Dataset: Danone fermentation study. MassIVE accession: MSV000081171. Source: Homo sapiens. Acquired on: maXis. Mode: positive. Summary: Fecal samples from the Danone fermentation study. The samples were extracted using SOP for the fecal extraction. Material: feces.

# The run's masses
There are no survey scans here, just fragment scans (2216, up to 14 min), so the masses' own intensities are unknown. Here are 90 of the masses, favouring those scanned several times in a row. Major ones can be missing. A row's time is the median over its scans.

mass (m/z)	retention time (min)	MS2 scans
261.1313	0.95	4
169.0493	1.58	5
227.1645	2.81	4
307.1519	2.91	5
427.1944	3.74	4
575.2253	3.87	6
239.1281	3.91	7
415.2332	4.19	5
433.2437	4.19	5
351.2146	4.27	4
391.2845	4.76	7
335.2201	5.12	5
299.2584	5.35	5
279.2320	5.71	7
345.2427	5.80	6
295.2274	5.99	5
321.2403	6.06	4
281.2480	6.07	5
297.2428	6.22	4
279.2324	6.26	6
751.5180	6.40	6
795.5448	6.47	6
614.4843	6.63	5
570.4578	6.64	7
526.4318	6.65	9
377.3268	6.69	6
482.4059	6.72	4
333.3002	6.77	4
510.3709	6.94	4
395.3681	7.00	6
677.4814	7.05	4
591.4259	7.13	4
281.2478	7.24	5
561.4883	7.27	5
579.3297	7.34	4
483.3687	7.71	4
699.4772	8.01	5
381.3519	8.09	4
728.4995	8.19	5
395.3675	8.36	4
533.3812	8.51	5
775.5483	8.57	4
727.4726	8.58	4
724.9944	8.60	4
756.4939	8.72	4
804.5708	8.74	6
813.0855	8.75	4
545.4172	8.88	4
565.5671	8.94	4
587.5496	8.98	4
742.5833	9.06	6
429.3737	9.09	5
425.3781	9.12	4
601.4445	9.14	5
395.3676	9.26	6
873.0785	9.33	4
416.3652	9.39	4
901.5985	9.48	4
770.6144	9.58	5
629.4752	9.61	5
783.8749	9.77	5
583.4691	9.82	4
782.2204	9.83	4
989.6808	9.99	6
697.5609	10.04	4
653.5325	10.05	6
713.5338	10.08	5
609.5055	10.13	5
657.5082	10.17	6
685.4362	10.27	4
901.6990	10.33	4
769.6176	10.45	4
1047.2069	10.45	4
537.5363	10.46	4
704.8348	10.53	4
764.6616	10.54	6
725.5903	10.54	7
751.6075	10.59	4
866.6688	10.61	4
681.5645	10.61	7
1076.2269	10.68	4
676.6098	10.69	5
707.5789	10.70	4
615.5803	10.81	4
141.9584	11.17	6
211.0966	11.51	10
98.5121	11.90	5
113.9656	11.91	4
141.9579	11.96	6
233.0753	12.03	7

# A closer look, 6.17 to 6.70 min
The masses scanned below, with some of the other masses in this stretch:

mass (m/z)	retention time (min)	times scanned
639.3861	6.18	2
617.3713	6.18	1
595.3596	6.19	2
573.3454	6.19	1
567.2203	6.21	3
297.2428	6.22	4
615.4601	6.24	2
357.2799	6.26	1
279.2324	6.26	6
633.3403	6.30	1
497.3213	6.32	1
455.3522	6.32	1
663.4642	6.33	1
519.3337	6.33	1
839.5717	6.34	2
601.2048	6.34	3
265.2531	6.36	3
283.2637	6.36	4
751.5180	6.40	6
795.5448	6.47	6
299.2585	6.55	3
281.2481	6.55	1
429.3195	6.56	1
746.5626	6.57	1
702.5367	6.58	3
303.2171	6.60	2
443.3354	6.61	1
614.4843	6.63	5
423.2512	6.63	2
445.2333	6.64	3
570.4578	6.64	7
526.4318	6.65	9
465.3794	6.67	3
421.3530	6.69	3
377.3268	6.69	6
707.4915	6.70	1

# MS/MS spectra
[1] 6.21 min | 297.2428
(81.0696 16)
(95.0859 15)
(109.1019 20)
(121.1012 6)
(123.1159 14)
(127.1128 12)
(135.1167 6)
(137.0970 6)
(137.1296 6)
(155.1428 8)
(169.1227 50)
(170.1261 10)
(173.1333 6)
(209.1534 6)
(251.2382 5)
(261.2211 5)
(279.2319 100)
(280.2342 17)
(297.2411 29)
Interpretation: The ion is C18H33O3+.
Peak assignments:
  81.0696 C6H9+
  95.0859 C7H11+
  109.1019 C8H13+
  121.1012 C9H13+
  123.1159 C9H15+
  127.1128 C8H15O+
  135.1167 C10H15+
  137.0970 C9H13O+
  155.1428 C10H19O+
  169.1227 C10H17O2+
  209.1534 C13H21O2+
  251.2382 C17H31O+
  261.2211 C18H29O+
  279.2319 C18H31O2+
  297.2411 C18H33O3+ (precursor)

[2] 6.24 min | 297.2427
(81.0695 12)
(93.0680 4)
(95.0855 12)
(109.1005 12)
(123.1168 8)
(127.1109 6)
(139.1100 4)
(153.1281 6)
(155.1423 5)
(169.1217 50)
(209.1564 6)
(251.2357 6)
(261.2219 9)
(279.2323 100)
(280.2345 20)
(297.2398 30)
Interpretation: The ion is C18H33O3+.
Peak assignments:
  81.0695 C6H9+
  95.0855 C7H11+
  109.1005 C8H13+
  123.1168 C9H15+
  127.1109 C8H15O+
  153.1281 C10H17O+
  155.1423 C10H19O+
  169.1217 C10H17O2+
  261.2219 C18H29O+
  279.2323 C18H31O2+
  297.2398 C18H33O3+ (precursor)

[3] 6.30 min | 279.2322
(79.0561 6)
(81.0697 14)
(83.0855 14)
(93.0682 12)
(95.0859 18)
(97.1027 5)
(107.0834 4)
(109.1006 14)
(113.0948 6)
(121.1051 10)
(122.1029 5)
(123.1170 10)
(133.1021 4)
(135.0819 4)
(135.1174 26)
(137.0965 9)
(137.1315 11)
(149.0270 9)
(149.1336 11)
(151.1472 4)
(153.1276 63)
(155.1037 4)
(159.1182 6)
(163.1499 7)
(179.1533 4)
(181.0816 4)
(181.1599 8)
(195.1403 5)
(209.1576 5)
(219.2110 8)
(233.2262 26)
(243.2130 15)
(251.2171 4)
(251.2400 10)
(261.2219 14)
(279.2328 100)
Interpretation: The ion is C18H31O2+.
Peak assignments:
  81.0697 C6H9+
  83.0855 C6H11+
  95.0859 C7H11+
  109.1006 C8H13+
  123.1170 C9H15+
  133.1021 C10H13+
  135.1174 C10H15+
  137.0965 C9H13O+
  153.1276 C10H17O+
  219.2110 C16H27+
  233.2262 C17H29+
  261.2219 C18H29O+
  279.2328 C18H31O2+ (precursor)

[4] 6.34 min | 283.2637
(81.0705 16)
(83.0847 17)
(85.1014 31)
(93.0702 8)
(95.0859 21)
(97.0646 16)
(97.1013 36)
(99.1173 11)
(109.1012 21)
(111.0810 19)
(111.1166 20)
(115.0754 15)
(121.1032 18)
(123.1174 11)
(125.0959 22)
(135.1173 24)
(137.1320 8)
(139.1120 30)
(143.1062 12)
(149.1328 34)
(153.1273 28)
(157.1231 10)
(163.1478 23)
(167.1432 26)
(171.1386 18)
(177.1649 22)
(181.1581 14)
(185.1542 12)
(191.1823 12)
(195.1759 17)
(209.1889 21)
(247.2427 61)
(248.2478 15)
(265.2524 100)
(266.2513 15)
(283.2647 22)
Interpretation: The ion is C18H35O2+.
Peak assignments:
  81.0705 C6H9+
  83.0847 C6H11+
  85.1014 C6H13+
  93.0702 C7H9+
  95.0859 C7H11+
  97.0646 C6H9O+
  97.1013 C7H13+
  99.1173 C7H15+
  109.1012 C8H13+
  111.0810 C7H11O+
  111.1166 C8H15+
  115.0754 C6H11O2+
  123.1174 C9H15+
  125.0959 C8H13O+
  135.1173 C10H15+
  137.1320 C10H17+
  139.1120 C9H15O+
  143.1062 C8H15O2+
  149.1328 C11H17+
  153.1273 C10H17O+
  157.1231 C9H17O2+
  167.1432 C11H19O+
  171.1386 C10H19O2+
  181.1581 C12H21O+
  185.1542 C11H21O2+
  247.2427 C18H31+
  265.2524 C18H33O+
  283.2647 C18H35O2+ (precursor)

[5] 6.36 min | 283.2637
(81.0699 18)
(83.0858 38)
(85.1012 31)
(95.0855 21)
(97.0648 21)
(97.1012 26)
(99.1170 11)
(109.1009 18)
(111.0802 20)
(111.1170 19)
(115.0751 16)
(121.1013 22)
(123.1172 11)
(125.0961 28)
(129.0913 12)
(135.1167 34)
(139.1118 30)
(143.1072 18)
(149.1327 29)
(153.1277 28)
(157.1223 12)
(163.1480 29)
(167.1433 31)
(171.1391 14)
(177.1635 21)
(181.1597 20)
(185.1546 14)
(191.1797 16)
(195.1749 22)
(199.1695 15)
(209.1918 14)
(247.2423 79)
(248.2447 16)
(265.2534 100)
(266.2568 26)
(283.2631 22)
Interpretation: The ion is C18H35O2+.
Peak assignments:
  81.0699 C6H9+
  83.0858 C6H11+
  85.1012 C6H13+
  95.0855 C7H11+
  97.0648 C6H9O+
  97.1012 C7H13+
  99.1170 C7H15+
  109.1009 C8H13+
  111.0802 C7H11O+
  111.1170 C8H15+
  115.0751 C6H11O2+
  121.1013 C9H13+
  123.1172 C9H15+
  125.0961 C8H13O+
  129.0913 C7H13O2+
  135.1167 C10H15+
  139.1118 C9H15O+
  143.1072 C8H15O2+
  149.1327 C11H17+
  153.1277 C10H17O+
  157.1223 C9H17O2+
  167.1433 C11H19O+
  171.1391 C10H19O2+
  181.1597 C12H21O+
  185.1546 C11H21O2+
  195.1749 C13H23O+
  199.1695 C12H23O2+
  247.2423 C18H31+
  265.2534 C18H33O+
  283.2631 C18H35O2+ (precursor)

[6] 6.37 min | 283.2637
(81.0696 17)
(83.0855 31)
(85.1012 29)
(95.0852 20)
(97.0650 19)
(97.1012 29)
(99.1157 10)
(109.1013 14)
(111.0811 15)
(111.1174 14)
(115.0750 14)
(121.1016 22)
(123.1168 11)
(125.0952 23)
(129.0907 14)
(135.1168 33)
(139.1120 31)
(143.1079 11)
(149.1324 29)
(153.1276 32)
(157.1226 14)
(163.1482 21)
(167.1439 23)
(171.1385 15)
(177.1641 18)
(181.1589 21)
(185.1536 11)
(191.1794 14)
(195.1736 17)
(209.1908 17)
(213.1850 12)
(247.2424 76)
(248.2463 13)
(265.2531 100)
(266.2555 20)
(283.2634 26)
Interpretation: The ion is C18H35O2+.
Peak assignments:
  81.0696 C6H9+
  83.0855 C6H11+
  85.1012 C6H13+
  95.0852 C7H11+
  97.0650 C6H9O+
  97.1012 C7H13+
  109.1013 C8H13+
  111.0811 C7H11O+
  111.1174 C8H15+
  115.0750 C6H11O2+
  121.1016 C9H13+
  123.1168 C9H15+
  129.0907 C7H13O2+
  135.1168 C10H15+
  139.1120 C9H15O+
  149.1324 C11H17+
  153.1276 C10H17O+
  157.1226 C9H17O2+
  167.1439 C11H19O+
  171.1385 C10H19O2+
  181.1589 C12H21O+
  185.1536 C11H21O2+
  195.1736 C13H23O+
  209.1908 C14H25O+
  213.1850 C13H25O2+
  247.2424 C18H31+
  265.2531 C18H33O+
  283.2634 C18H35O2+ (precursor)

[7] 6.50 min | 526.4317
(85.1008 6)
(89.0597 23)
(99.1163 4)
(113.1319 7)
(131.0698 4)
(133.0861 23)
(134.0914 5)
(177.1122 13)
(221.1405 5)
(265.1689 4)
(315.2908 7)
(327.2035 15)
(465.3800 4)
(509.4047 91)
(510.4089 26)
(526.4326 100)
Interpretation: C27H60NO8+; most likely C27H56O8 as [M+NH4]+. No structure assigned.
Peak assignments:
  85.1008 C6H13+
  99.1163 C7H15+
  113.1319 C8H17+
  131.0698 C6H11O3+
  465.3800 C25H53O7+
  509.4047 C27H57O8+
  526.4326 C27H60NO8+ (precursor)
Chance of each structure for C27H56O8 [M+NH4]+:
  CCCCCCCCCCCCCOCCOCCOCCOCCOCCOCCOCCO (23%)
  CC(C)CCCCCCCCCCOCCOCCOCCOCCOCCOCCOCCO (16%)
  none of these (61%)

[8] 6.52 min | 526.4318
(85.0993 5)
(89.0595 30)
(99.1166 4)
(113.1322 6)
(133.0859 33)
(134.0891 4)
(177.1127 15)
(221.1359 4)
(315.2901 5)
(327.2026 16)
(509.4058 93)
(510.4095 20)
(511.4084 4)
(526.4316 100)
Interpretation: C27H60NO8+; most likely C27H56O8 as [M+NH4]+. No structure assigned. Class: Organooxygen compounds.
Peak assignments:
  99.1166 C7H15+
  113.1322 C8H17+
  327.2026 C14H31O8+
  509.4058 C27H57O8+
  526.4316 C27H60NO8+ (precursor)
Chance of each structure for C27H56O8 [M+NH4]+:
  CCCCCCCCCCCCCOCCOCCOCCOCCOCCOCCOCCO (23%)
  CC(C)CCCCCCCCCCOCCOCCOCCOCCOCCOCCOCCO (16%)
  none of these (61%)

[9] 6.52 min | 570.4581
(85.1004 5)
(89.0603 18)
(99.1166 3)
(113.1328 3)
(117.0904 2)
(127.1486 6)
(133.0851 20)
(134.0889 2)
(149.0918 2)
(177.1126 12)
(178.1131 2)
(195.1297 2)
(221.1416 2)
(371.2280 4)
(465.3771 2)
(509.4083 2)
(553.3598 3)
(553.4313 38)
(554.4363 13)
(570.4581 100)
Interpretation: C29H64NO9+; most likely C29H60O9 as [M+NH4]+. No structure assigned. Class: Organooxygen compounds.
Peak assignments:
  85.1004 C6H13+
  89.0603 C4H9O2+
  99.1166 C7H15+
  113.1328 C8H17+
  117.0904 C6H13O2+
  127.1486 C9H19+
  133.0851 C6H13O3+
  177.1126 C8H17O4+
  371.2280 C16H35O9+
  465.3771 C25H53O7+
  553.4313 C29H61O9+
  570.4581 C29H64NO9+ (precursor)
Chance of each structure for C29H60O9 [M+NH4]+:
  CCCCCCCCCCCCCOCCOCCOCCOCCOCCOCCOCCOCCO (33%)
  CC(C)CCCCCCCCCCOCCOCCOCCOCCOCCOCCOCCOCCO (7%)
  none of these (60%)

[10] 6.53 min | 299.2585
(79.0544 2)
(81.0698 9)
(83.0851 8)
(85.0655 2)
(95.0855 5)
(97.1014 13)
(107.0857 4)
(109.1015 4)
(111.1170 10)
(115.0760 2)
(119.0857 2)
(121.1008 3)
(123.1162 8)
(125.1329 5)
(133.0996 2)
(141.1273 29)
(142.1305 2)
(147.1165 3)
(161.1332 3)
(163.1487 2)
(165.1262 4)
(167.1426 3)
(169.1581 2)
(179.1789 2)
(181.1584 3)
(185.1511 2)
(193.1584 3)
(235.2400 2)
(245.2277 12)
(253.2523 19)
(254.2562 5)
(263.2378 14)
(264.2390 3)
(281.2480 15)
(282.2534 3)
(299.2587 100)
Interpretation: The ion is C18H35O3+. Class: Fatty Acyls.
Peak assignments:
  79.0544 C6H7+
  81.0698 C6H9+
  83.0851 C6H11+
  85.0655 C5H9O+
  95.0855 C7H11+
  97.1014 C7H13+
  107.0857 C8H11+
  109.1015 C8H13+
  111.1170 C8H15+
  115.0760 C6H11O2+
  119.0857 C9H11+
  121.1008 C9H13+
  123.1162 C9H15+
  125.1329 C9H17+
  141.1273 C9H17O+
  147.1165 C11H15+
  161.1332 C12H17+
  163.1487 C12H19+
  167.1426 C11H19O+
  169.1581 C11H21O+
  179.1789 C13H23+
  181.1584 C12H21O+
  245.2277 C18H29+
  253.2523 C17H33O+
  263.2378 C18H31O+
  281.2480 C18H33O2+
  299.2587 C18H35O3+ (precursor)

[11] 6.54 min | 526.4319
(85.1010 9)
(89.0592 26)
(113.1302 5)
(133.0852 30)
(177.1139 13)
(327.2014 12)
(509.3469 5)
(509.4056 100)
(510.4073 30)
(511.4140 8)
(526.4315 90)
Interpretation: C27H60NO8+; most likely C27H56O8 as [M+NH4]+. No structure assigned.
Peak assignments:
  85.1010 C6H13+
  327.2014 C14H31O8+
  509.4056 C27H57O8+
  526.4315 C27H60NO8+ (precursor)
Chance of each structure for C27H56O8 [M+NH4]+:
  CCCCCCCCCCCCCOCCOCCOCCOCCOCCOCCOCCO (23%)
  CC(C)CCCCCCCCCCOCCOCCOCCOCCOCCOCCOCCO (16%)
  none of these (61%)

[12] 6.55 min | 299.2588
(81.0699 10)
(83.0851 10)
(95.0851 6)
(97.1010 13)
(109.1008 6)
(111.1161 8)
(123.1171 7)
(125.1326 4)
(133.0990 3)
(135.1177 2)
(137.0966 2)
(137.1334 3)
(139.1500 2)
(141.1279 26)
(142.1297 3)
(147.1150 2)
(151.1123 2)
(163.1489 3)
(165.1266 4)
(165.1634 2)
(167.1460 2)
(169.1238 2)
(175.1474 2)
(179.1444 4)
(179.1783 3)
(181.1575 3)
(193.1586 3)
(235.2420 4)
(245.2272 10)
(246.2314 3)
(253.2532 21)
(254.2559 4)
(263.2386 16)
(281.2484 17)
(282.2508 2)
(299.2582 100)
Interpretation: The ion is C18H35O3+. Class: Fatty Acyls.
Peak assignments:
  81.0699 C6H9+
  83.0851 C6H11+
  95.0851 C7H11+
  97.1010 C7H13+
  109.1008 C8H13+
  111.1161 C8H15+
  123.1171 C9H15+
  125.1326 C9H17+
  135.1177 C10H15+
  137.0966 C9H13O+
  137.1334 C10H17+
  141.1279 C9H17O+
  151.1123 C10H15O+
  163.1489 C12H19+
  165.1634 C12H21+
  235.2420 C17H31+
  245.2272 C18H29+
  253.2532 C17H33O+
  281.2484 C18H33O2+
  299.2582 C18H35O3+ (precursor)

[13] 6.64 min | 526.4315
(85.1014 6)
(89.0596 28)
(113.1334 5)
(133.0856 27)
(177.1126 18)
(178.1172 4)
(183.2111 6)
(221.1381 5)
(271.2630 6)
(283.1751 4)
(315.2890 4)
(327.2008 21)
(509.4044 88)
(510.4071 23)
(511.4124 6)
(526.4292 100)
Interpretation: C27H60NO8+; most likely C27H56O8 as [M+NH4]+. No structure assigned.
Peak assignments:
  85.1014 C6H13+
  113.1334 C8H17+
  183.2111 C13H27+
  271.2630 C17H35O2+
  283.1751 C12H27O7+
  327.2008 C14H31O8+
  509.4044 C27H57O8+
  526.4292 C27H60NO8+ (precursor)
Chance of each structure for C27H56O8 [M+NH4]+:
  CCCCCCCCCCCCCOCCOCCOCCOCCOCCOCCOCCO (23%)
  CC(C)CCCCCCCCCCOCCOCCOCCOCCOCCOCCOCCO (16%)
  none of these (61%)

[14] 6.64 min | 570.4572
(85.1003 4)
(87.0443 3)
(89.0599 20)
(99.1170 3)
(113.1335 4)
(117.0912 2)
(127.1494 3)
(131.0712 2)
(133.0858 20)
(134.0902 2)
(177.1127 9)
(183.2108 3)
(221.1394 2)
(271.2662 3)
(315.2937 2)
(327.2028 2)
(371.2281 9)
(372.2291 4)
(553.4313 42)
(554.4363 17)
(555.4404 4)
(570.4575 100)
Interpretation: C29H64NO9+; most likely C29H60O9 as [M+NH4]+. No structure assigned. Class: Organooxygen compounds.
Peak assignments:
  85.1003 C6H13+
  87.0443 C4H7O2+
  89.0599 C4H9O2+
  99.1170 C7H15+
  113.1335 C8H17+
  117.0912 C6H13O2+
  131.0712 C6H11O3+
  133.0858 C6H13O3+
  177.1127 C8H17O4+
  183.2108 C13H27+
  221.1394 C10H21O5+
  327.2028 C14H31O8+
  371.2281 C16H35O9+
  553.4313 C29H61O9+
  570.4575 C29H64NO9+ (precursor)
Chance of each structure for C29H60O9 [M+NH4]+:
  CCCCCCCCCCCCCOCCOCCOCCOCCOCCOCCOCCOCCO (33%)
  CC(C)CCCCCCCCCCOCCOCCOCCOCCOCCOCCOCCOCCO (7%)
  none of these (60%)

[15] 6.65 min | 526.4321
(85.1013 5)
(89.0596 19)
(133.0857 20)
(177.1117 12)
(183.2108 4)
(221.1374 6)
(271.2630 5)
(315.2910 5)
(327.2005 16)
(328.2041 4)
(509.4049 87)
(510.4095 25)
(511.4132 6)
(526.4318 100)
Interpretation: C27H60NO8+; most likely C27H56O8 as [M+NH4]+. No structure assigned.
Peak assignments:
  85.1013 C6H13+
  183.2108 C13H27+
  271.2630 C17H35O2+
  327.2005 C14H31O8+
  509.4049 C27H57O8+
  526.4318 C27H60NO8+ (precursor)
Chance of each structure for C27H56O8 [M+NH4]+:
  CCCCCCCCCCCCCOCCOCCOCCOCCOCCOCCOCCO (23%)
  CC(C)CCCCCCCCCCOCCOCCOCCOCCOCCOCCOCCO (16%)
  none of these (61%)

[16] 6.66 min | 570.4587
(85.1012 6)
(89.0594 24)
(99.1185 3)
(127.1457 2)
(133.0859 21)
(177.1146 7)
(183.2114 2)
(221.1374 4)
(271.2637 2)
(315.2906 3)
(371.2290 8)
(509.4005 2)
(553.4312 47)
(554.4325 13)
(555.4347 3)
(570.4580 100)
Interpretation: C29H64NO9+; most likely C29H60O9 as [M+NH4]+. No structure assigned. Class: Organooxygen compounds.
Peak assignments:
  85.1012 C6H13+
  89.0594 C4H9O2+
  133.0859 C6H13O3+
  177.1146 C11H15NO+•
  183.2114 C13H27+
  221.1374 C10H21O5+
  271.2637 C17H35O2+
  371.2290 C16H35O9+
  553.4312 C29H61O9+
Chance of each structure for C29H60O9 [M+NH4]+:
  CCCCCCCCCCCCCOCCOCCOCCOCCOCCOCCOCCOCCO (33%)
  CC(C)CCCCCCCCCCOCCOCCOCCOCCOCCOCCOCCOCCO (7%)
  none of these (60%)

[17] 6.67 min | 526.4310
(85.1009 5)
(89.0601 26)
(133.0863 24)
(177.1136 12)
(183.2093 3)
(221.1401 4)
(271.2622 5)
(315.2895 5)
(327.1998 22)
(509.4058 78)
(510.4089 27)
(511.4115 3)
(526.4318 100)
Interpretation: C27H60NO8+; most likely C27H56O8 as [M+NH4]+. No structure assigned. Class: Organooxygen compounds.
Peak assignments:
  85.1009 C6H13+
  271.2622 C17H35O2+
  509.4058 C27H57O8+
  526.4318 C27H60NO8+ (precursor)
Chance of each structure for C27H56O8 [M+NH4]+:
  CCCCCCCCCCCCCOCCOCCOCCOCCOCCOCCOCCO (23%)
  CC(C)CCCCCCCCCCOCCOCCOCCOCCOCCOCCOCCO (16%)
  none of these (61%)

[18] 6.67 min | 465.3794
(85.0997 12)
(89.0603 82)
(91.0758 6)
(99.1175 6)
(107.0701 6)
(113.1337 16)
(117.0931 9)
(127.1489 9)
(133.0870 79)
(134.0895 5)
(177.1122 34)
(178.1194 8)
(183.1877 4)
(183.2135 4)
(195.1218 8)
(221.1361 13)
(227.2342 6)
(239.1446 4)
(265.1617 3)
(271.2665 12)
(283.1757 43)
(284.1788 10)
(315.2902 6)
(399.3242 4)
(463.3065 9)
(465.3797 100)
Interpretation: C25H53O7+; most likely C25H52O7 as [M+H]+. No structure assigned.
Peak assignments:
  91.0758 C4H11O2+
  99.1175 C7H15+
  107.0701 C4H11O3+
  127.1489 C9H19+
  195.1218 C8H19O5+
  283.1757 C12H27O7+
  315.2902 C19H39O3+
  465.3797 C25H53O7+ (precursor)
Chance of each structure for C25H52O7 [M+H]+:
  CCCCCCCCCCCCCOCCOCCOCCOCCOCCOCCO (34%)
  CC(C)CCCCCCCCCCOCCOCCOCCOCCOCCOCCO (13%)
  none of these (53%)

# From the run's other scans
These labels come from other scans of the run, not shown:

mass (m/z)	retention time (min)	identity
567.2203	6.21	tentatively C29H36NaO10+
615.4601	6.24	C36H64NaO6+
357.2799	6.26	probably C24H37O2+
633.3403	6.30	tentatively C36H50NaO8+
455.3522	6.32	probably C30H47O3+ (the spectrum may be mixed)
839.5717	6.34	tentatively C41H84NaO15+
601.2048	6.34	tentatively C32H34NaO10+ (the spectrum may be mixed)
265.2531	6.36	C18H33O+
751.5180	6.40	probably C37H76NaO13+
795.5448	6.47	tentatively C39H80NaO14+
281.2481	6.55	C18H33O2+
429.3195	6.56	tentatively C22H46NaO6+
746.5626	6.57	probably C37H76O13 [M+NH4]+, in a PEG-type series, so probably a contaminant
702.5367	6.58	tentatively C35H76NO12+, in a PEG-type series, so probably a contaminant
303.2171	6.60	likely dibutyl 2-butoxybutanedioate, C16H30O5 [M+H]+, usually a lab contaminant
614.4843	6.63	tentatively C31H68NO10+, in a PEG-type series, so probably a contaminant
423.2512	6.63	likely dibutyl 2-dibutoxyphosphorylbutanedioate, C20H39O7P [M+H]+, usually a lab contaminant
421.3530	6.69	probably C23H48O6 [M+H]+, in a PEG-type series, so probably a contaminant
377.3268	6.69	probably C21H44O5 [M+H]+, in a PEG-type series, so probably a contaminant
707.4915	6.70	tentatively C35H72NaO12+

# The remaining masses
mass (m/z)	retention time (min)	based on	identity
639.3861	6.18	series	likely a PEG-type polymer or detergent, one of a series 44.026 Da apart in neutral mass
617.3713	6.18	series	likely a PEG-type polymer or detergent, one of a series 44.026 Da apart in neutral mass
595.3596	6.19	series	likely a PEG-type polymer or detergent, one of a series 44.026 Da apart in neutral mass
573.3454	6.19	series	likely a PEG-type polymer or detergent, one of a series 44.026 Da apart in neutral mass
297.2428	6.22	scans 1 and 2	C18H33O3+
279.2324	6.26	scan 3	C18H31O2+
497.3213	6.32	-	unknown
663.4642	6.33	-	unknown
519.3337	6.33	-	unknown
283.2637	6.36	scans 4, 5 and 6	C18H35O2+
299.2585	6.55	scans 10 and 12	C18H35O3+
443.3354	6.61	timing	probably [M+Na]+ of the molecule that gives 421.3530 (C23H48O6), in a PEG-type series, so probably a contaminant
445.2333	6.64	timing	probably [M+Na]+ of the molecule that gives 423.2512 (likely dibutyl 2-dibutoxyphosphorylbutanedioate), usually a lab contaminant
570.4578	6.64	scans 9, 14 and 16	probably C29H60O9 [M+NH4]+, in a PEG-type series, so probably a contaminant
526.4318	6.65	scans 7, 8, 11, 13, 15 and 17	probably C27H56O8 [M+NH4]+, in a PEG-type series, so probably a contaminant
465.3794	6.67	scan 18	probably C25H52O7 [M+H]+, in a PEG-type series, so probably a contaminant

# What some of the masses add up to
- At 6.63 min, 2 masses probably come from one molecule, likely dibutyl 2-dibutoxyphosphorylbutanedioate (C20H39O7P), usually a lab contaminant: 423.2512 [M+H]+ and 445.2333 [M+Na]+.
- At 6.69 min, 2 masses probably come from one molecule, C23H48O6, in a PEG-type series, so probably a contaminant: 421.3530 [M+H]+ and 443.3354 [M+Na]+.